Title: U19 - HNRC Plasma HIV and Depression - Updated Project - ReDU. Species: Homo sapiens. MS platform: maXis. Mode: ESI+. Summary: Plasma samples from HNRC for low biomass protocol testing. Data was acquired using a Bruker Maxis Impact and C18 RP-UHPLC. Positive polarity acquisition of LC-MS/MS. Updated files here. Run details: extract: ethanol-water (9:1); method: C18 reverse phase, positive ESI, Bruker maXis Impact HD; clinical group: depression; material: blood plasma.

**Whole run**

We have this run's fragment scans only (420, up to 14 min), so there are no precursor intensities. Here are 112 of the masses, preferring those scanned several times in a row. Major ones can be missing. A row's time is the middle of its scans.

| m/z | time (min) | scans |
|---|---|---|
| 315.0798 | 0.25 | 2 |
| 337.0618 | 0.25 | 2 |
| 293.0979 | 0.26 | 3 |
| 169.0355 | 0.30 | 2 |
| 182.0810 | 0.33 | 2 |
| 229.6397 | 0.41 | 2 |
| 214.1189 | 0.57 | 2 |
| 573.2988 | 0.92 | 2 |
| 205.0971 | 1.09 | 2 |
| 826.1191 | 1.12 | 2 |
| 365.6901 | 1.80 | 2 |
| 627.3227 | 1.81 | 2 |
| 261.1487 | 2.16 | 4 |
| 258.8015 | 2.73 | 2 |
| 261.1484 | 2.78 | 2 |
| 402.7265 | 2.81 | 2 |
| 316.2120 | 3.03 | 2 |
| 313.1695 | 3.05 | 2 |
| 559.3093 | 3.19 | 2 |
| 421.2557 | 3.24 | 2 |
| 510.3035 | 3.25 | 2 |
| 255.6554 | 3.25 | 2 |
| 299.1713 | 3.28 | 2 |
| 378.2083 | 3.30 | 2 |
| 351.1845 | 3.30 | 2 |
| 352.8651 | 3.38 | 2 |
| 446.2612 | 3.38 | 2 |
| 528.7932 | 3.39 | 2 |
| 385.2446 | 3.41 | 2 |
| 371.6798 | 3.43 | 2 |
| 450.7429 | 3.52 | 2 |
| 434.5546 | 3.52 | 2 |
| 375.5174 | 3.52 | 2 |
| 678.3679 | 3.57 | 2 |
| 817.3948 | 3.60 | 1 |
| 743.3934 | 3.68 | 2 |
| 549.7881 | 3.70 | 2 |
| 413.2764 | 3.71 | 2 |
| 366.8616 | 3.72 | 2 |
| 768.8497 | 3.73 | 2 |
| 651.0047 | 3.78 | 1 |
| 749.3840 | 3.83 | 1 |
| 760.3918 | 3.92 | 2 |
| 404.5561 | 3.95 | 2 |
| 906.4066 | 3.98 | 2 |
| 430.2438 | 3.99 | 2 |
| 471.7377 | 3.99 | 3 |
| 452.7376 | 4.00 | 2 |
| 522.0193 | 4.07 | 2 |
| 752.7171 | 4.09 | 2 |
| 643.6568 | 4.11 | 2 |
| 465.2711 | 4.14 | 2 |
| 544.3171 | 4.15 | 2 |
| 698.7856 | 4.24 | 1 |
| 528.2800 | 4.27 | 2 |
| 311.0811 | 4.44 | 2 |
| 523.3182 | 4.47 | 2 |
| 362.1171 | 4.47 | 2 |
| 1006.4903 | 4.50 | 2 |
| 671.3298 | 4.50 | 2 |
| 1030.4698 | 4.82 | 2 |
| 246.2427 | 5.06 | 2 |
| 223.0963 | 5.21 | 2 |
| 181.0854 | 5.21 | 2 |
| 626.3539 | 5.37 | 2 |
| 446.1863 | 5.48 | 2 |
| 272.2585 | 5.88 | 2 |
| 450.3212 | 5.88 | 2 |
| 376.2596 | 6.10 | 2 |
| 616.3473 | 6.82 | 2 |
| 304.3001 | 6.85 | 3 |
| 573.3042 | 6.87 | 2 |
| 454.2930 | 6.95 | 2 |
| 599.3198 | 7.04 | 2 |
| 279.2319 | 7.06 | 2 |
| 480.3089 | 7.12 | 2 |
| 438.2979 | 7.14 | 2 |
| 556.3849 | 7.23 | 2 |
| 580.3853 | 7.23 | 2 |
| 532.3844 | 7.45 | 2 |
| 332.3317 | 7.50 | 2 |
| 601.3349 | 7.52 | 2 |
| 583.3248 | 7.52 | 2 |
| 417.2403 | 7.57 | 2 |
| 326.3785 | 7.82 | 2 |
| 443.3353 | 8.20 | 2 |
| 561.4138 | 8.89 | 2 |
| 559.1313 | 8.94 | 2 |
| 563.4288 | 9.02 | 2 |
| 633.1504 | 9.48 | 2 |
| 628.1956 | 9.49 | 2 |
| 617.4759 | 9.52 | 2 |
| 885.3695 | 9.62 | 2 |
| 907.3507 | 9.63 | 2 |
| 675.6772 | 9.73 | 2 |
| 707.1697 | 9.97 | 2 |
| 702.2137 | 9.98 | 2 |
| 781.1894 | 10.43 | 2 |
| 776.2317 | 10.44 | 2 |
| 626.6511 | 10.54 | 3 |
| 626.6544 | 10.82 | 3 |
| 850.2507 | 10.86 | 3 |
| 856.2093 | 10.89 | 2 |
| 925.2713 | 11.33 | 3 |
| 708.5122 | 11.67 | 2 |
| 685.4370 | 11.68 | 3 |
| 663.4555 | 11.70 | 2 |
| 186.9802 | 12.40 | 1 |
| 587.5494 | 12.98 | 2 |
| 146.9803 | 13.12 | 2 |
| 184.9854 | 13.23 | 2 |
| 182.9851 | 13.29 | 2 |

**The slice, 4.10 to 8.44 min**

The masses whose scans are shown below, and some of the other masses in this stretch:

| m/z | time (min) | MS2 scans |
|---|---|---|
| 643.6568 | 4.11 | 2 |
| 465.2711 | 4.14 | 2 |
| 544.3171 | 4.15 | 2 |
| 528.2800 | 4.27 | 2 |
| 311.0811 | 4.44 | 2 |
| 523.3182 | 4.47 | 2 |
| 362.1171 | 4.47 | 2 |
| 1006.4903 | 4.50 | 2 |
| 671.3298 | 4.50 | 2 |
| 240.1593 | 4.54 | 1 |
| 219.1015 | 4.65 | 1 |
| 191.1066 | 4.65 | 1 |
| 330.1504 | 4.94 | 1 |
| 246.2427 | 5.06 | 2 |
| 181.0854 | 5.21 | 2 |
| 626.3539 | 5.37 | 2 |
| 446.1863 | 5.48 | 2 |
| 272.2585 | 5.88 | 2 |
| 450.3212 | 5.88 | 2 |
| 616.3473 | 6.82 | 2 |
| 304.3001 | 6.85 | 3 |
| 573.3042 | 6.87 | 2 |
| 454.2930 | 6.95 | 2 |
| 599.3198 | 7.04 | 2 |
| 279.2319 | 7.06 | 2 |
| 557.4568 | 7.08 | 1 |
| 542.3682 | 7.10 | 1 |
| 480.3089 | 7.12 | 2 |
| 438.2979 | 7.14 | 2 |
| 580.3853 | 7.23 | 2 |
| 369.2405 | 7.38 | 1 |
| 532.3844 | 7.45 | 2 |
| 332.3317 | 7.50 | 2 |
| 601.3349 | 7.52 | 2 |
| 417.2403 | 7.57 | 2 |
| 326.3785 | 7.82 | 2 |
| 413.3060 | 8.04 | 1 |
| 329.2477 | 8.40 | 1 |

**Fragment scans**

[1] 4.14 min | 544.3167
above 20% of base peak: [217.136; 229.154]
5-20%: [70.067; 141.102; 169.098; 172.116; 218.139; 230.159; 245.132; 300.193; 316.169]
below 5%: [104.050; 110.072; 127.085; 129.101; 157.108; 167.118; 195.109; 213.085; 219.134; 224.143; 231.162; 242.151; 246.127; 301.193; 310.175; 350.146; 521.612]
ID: Likely formula C25H45N5O6S ([M+H]+, ion C25H46N5O6S+). Estimated probability 0.98.
Assigned peaks: 316.169 C14H26N3O3S+ | 229.154 C11H21N2O3+ | 217.136 C10H21N2OS+ | 172.116 C9H18NS+ | 169.098 C8H13N2O2+ | 141.102 C7H13N2O+

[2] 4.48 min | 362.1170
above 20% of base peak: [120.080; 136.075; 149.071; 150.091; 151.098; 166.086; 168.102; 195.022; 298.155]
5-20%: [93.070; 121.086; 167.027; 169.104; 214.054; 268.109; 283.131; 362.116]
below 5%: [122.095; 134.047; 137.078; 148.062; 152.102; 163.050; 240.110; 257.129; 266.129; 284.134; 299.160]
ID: C17H19N3O4S, [M+H]+: Omeprazole sulfone or an isomer (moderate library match). COc1ccc2[nH]c(S(=O)(=O)Cc3ncc(C)c(OC)c3C)nc2c1.
Assigned peaks: 362.116 precursor | 298.155 C17H20N3O2+ loss of O2S | 283.131 C16H17N3O2+• | 214.054 C9H12NO3S+ | 168.102 C9H14NO2+ | 166.086 C9H12NO2+ | 150.091 C9H12NO+ | 149.071 C8H9N2O+ | 136.075 C8H10NO+ | 120.080 C8H10N+ | 93.070 C7H9+

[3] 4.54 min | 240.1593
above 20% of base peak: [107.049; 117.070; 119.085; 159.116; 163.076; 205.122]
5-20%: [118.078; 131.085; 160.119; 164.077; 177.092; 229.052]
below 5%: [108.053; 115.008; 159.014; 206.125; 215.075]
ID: [M+NH4]+ of C13H18O3. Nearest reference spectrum 2-Hydroxyibuprofen, CC(C(=O)O)c1ccc(CC(C)(C)O)cc1; the fit is partial, so an isomer is as likely.
Assigned peaks: 205.122 C13H17O2+ loss of H2O + NH3 | 163.076 C10H11O2+ | 159.116 C12H15+ | 131.085 C10H11+ | 119.085 C9H11+ | 117.070 C9H9+ | 107.049 C7H7O+

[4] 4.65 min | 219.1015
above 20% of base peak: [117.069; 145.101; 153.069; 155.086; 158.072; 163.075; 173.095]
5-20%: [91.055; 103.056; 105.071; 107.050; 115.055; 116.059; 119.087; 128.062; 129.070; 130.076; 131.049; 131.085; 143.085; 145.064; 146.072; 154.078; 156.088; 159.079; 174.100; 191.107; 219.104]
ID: Likely formula C13H14O3 ([M+H]+, ion C13H15O3+). Estimated probability 0.99.
Chance of each structure for C13H14O3 [M+H]+: 0.13 2-(2-methyl-3-oxo-1,2-dihydroinden-5-yl)propanoic acid, CC1Cc2ccc(C(C)C(=O)O)cc2C1=O | 0.87 something else
Assigned peaks: 219.104 precursor | 191.107 C12H15O2+ loss of CO | 173.095 C12H13O+ loss of CH2O2 | 163.075 C10H11O2+ loss of C3H4O | 158.072 C11H10O+• | 155.086 C12H11+ loss of CH2O2 + H2O | 154.078 C12H10+• | 153.069 C12H9+ | 146.072 C10H10O+• | 145.101 C11H13+ loss of C2H2O3 | 145.064 C10H9O+ loss of C3H6O2 | 143.085 C11H11+ loss of C2H4O3 | 131.085 C10H11+ loss of C3H4O3 | 131.049 C9H7O+ loss of C4H8O2 | 129.070 C10H9+ loss of C3H6O3 | 128.062 C10H8+• | 117.069 C9H9+ | 115.055 C9H7+ | 107.050 C7H7O+ | 105.071 C8H9+ | 91.055 C7H7+

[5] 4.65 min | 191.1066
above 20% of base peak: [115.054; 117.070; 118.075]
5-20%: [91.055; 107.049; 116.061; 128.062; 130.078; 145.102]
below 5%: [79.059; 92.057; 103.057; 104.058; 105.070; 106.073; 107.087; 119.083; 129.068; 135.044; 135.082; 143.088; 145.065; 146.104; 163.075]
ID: Composition C12H15O2+; not identified further. Estimated probability 1.00.
Assigned peaks: 145.102 C11H13+ loss of CH2O2 | 135.044 C8H7O2+ loss of C4H8 | 117.070 C9H9+ loss of C3H6O2 | 115.054 C9H7+ loss of C3H8O2 | 107.049 C7H7O+ loss of C5H8O | 105.070 C8H9+ loss of C4H6O2

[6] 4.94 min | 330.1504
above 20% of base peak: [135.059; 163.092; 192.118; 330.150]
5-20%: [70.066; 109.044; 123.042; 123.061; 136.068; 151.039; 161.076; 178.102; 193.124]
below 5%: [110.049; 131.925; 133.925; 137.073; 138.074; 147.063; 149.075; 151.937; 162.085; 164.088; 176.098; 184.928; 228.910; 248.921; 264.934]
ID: Paroxetine, C19H20FNO3, [M+H]+, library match (level 2). SMILES Fc1ccc(C2CCNCC2COc2ccc3c(c2)OCO3)cc1.
Assigned peaks: 330.150 precursor | 192.118 C12H15FN+ (*CC1CNCCC1c1ccc(F)cc1) | 178.102 C11H13FN+ (*C1CNCCC1c1ccc(F)cc1) | 163.092 C11H12F+ | 161.076 C11H10F+ | 151.039 C8H7O3+ (*COc1ccc2c(c1)OCO2) | 149.075 C10H10F+ | 136.068 C9H9F+• | 135.059 C9H8F+ | 123.061 C8H8F+ | 109.044 C7H6F+ fluorobenzyl

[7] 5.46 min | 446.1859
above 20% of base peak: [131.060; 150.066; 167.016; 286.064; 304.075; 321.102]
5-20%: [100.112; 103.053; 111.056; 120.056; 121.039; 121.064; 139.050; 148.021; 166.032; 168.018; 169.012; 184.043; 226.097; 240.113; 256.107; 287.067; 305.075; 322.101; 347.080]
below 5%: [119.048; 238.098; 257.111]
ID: Likely formula C21H27N5O4S ([M+H]+, ion C21H28N5O4S+). Estimated probability 0.97. Likely class: Benzene and substituted derivatives.
Assigned peaks: 347.080 C15H15N4O4S+ loss of C6H13N | 322.101 C18H16N3OS+ | 321.102 C14H17N4O3S+ | 304.075 C14H14N3O3S+ | 286.064 C14H12N3O2S+ | 238.098 C14H12N3O+ | 184.043 C8H10NO2S+ | 167.016 C8H7O2S+ | 166.032 C8H8NOS+ | 150.066 C7H8N3O+ | 148.021 C8H6NS+ | 139.050 C6H7N2O2+ | 131.060 C8H7N2+ | 121.064 C8H9O+ | 121.039 C6H5N2O+ | 120.056 C6H6N3+ | 111.056 C5H7N2O+ | 100.112 C6H14N+

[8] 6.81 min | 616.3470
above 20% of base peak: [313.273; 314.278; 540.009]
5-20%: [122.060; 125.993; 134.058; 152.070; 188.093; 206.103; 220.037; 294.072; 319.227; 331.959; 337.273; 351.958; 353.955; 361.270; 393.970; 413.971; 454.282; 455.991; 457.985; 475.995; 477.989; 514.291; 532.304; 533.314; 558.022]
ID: Likely formula C27H54NO12P ([M+H]+, ion C27H55NO12P+). Estimated probability 0.91.
Chance of each structure for C27H54NO12P [M+H]+: 0.21 CCCCCCCCCCCCCCCC(=O)OCC(O)COP(=O)(O)OCCNCC1(O)OCC(O)C(O)C1O | 0.13 CCCCCCCCCCCCCCCC(=O)OC(CO)COP(=O)(O)OCCNCC1(O)OCC(O)C(O)C1O | 0.66 something else
Assigned peaks: 532.304 C26H47NO8P+ | 514.291 C26H45NO7P+ | 337.273 C21H37O3+ | 319.227 C20H31O3+ | 313.273 C19H37O3+ | 220.037 C7H11NO5P+ | 206.103 C8H16NO5+ | 188.093 C8H14NO4+ | 152.070 C8H10NO2+ | 122.060 C7H8NO+

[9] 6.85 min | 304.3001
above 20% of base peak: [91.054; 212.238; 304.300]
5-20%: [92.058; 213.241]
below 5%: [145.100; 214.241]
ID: Composition C21H38N+; not identified further. Estimated probability 1.00.
Assigned peaks: 304.300 precursor | 212.238 C14H30N+ loss of C7H8 | 91.054 C7H7+

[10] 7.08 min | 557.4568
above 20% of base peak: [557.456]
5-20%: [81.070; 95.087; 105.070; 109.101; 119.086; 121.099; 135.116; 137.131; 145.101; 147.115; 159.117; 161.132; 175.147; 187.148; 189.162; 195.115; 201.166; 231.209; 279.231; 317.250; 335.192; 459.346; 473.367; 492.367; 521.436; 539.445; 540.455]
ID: Composition C36H61O4+; not identified further. Estimated probability 0.97.
Assigned peaks: 557.456 precursor | 540.455 C36H60O3+• | 539.445 C36H59O3+ loss of H2O | 521.436 C36H57O2+ loss of 2 H2O | 459.346 C29H47O4+ loss of C7H14 | 279.231 C18H31O2+ | 187.148 C14H19+ | 161.132 C12H17+ | 159.117 C12H15+ | 145.101 C11H13+ | 137.131 C10H17+ | 135.116 C10H15+ | 119.086 C9H11+ | 109.101 C8H13+ | 105.070 C8H9+ | 81.070 C6H9+

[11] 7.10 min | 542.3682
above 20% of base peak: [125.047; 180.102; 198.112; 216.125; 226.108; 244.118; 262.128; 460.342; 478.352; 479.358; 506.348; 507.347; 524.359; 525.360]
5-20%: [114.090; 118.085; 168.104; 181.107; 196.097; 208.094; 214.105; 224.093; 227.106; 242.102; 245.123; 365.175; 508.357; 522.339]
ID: Likely formula C29H51NO8 ([M+H]+, ion C29H52NO8+). Estimated probability 0.76.
Assigned peaks: 524.359 C29H50NO7+ loss of H2O | 506.348 C29H48NO6+ loss of 2 H2O | 478.352 C28H48NO5+ loss of CH2O2 + H2O | 460.342 C28H46NO4+ | 262.128 C11H20NO6+ | 244.118 C11H18NO5+ | 242.102 C11H16NO5+ | 227.106 C15H15O2+ | 226.108 C11H16NO4+ | 198.112 C10H16NO3+ | 196.097 C10H14NO3+ | 180.102 C10H14NO2+ | 125.047 C6H7NO2+•

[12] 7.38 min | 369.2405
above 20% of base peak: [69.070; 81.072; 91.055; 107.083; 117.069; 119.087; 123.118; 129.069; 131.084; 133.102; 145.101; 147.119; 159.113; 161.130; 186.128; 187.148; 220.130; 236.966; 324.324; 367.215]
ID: Composition C22H34NaO3+; not identified further. Estimated probability 0.90.
Chance of each structure for C22H34O3 [M+Na]+: 0.18 3Beta-Hydroxy-23,24-Bisnorchol-5-Enic Acid, CC(C(=O)O)C1CCC2C3CC=C4CC(O)CCC4(C)C3CCC12C | 0.06 7alpha-hydroxy-18-acetoxykaur-16-ene, C=C1CC23CC1CCC2C1(C)CCCC(C)(COC(C)=O)C1CC3O | 0.76 something else
Assigned peaks: 187.148 C14H19+ | 145.101 C11H13+ | 133.102 C10H13+ | 129.069 C10H9+ | 117.069 C9H9+ | 91.055 C7H7+ | 69.070 C5H9+

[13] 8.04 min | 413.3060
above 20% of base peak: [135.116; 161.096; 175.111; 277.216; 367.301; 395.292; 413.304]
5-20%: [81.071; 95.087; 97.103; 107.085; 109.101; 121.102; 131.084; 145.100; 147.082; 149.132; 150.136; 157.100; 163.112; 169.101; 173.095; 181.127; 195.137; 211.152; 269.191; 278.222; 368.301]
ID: Likely formula C27H40O3 ([M+H]+, ion C27H41O3+). Estimated probability 0.91.
Chance of each structure for C27H40O3 [M+H]+: 0.15 CC(CCCC(C)C1CCC2C3C=CC4=CC(=O)CCC4(C)C3CCC12C)C(=O)O (in silico) | 0.04 COC(=O)CCCCC(C)C1CCC2C3C=CC4=CC(=O)CCC4(C)C3CCC12C | 0.81 something else
Assigned peaks: 413.304 precursor | 277.216 C18H29O2+ | 269.191 C19H25O+ | 195.137 C12H19O2+ | 175.111 C12H15O+ | 169.101 C13H13+ | 163.112 C11H15O+ | 161.096 C11H13O+ | 149.132 C11H17+ | 145.100 C11H13+ | 121.102 C9H13+ | 109.101 C8H13+ | 107.085 C8H11+

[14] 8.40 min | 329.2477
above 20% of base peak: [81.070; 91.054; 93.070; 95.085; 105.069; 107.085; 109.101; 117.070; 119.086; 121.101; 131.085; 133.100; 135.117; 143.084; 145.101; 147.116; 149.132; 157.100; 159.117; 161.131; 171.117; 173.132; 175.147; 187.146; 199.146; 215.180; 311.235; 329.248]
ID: Composition C22H33O2+; not identified further. Estimated probability 1.00.
Assigned peaks: 329.248 precursor | 175.147 C13H19+ | 173.132 C13H17+ | 171.117 C13H15+ | 159.117 C12H15+ | 149.132 C11H17+ | 145.101 C11H13+ | 135.117 C10H15+ | 133.100 C10H13+ | 131.085 C10H11+ | 121.101 C9H13+ | 119.086 C9H11+ | 117.070 C9H9+ | 109.101 C8H13+ | 107.085 C8H11+ | 105.069 C8H9+ | 95.085 C7H11+ | 93.070 C7H9+ | 91.054 C7H7+ | 81.070 C6H9+

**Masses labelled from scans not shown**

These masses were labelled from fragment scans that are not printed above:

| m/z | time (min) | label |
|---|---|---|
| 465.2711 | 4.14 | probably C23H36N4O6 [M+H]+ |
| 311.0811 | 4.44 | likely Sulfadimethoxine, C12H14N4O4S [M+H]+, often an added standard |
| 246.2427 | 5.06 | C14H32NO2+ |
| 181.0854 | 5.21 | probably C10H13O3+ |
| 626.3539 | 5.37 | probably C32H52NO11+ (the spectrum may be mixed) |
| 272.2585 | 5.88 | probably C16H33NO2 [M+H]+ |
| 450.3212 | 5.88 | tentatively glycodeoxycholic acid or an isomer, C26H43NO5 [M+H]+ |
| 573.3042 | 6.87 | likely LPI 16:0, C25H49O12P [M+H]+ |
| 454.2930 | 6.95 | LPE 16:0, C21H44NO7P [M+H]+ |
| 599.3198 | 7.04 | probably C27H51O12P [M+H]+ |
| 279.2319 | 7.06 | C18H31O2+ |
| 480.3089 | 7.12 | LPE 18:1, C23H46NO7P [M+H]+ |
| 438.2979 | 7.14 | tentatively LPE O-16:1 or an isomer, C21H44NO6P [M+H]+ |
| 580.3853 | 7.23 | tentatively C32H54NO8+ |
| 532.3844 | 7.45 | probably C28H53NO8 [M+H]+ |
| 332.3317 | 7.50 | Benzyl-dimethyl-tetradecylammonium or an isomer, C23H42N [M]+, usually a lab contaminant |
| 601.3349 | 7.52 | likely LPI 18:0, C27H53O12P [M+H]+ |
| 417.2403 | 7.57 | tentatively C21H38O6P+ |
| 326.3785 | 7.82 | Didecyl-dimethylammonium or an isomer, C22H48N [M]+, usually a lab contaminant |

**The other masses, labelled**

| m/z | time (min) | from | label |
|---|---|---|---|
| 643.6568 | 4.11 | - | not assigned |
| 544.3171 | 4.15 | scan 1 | probably C25H45N5O6S [M+H]+ |
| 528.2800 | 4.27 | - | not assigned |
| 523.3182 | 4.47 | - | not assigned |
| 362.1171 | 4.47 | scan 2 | tentatively Omeprazole sulfone or an isomer, C17H19N3O4S [M+H]+ |
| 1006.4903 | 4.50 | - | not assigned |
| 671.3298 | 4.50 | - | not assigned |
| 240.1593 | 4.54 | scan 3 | tentatively 2-Hydroxyibuprofen or an isomer, C13H18O3 [M+NH4]+ |
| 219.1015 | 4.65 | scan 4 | probably C13H14O3 [M+H]+ |
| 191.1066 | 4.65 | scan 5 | C12H15O2+ |
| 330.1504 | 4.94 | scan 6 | putatively Paroxetine, C19H20FNO3 [M+H]+ |
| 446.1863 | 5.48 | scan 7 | probably C21H27N5O4S [M+H]+ |
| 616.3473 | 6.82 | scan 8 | probably C27H54NO12P [M+H]+ |
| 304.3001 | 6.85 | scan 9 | C21H38N+ |
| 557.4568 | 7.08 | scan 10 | C36H61O4+ |
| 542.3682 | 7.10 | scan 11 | probably C29H51NO8 [M+H]+ |
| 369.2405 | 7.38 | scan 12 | C22H34NaO3+ |
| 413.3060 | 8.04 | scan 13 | probably C27H40O3 [M+H]+ |
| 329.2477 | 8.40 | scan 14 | C22H33O2+ |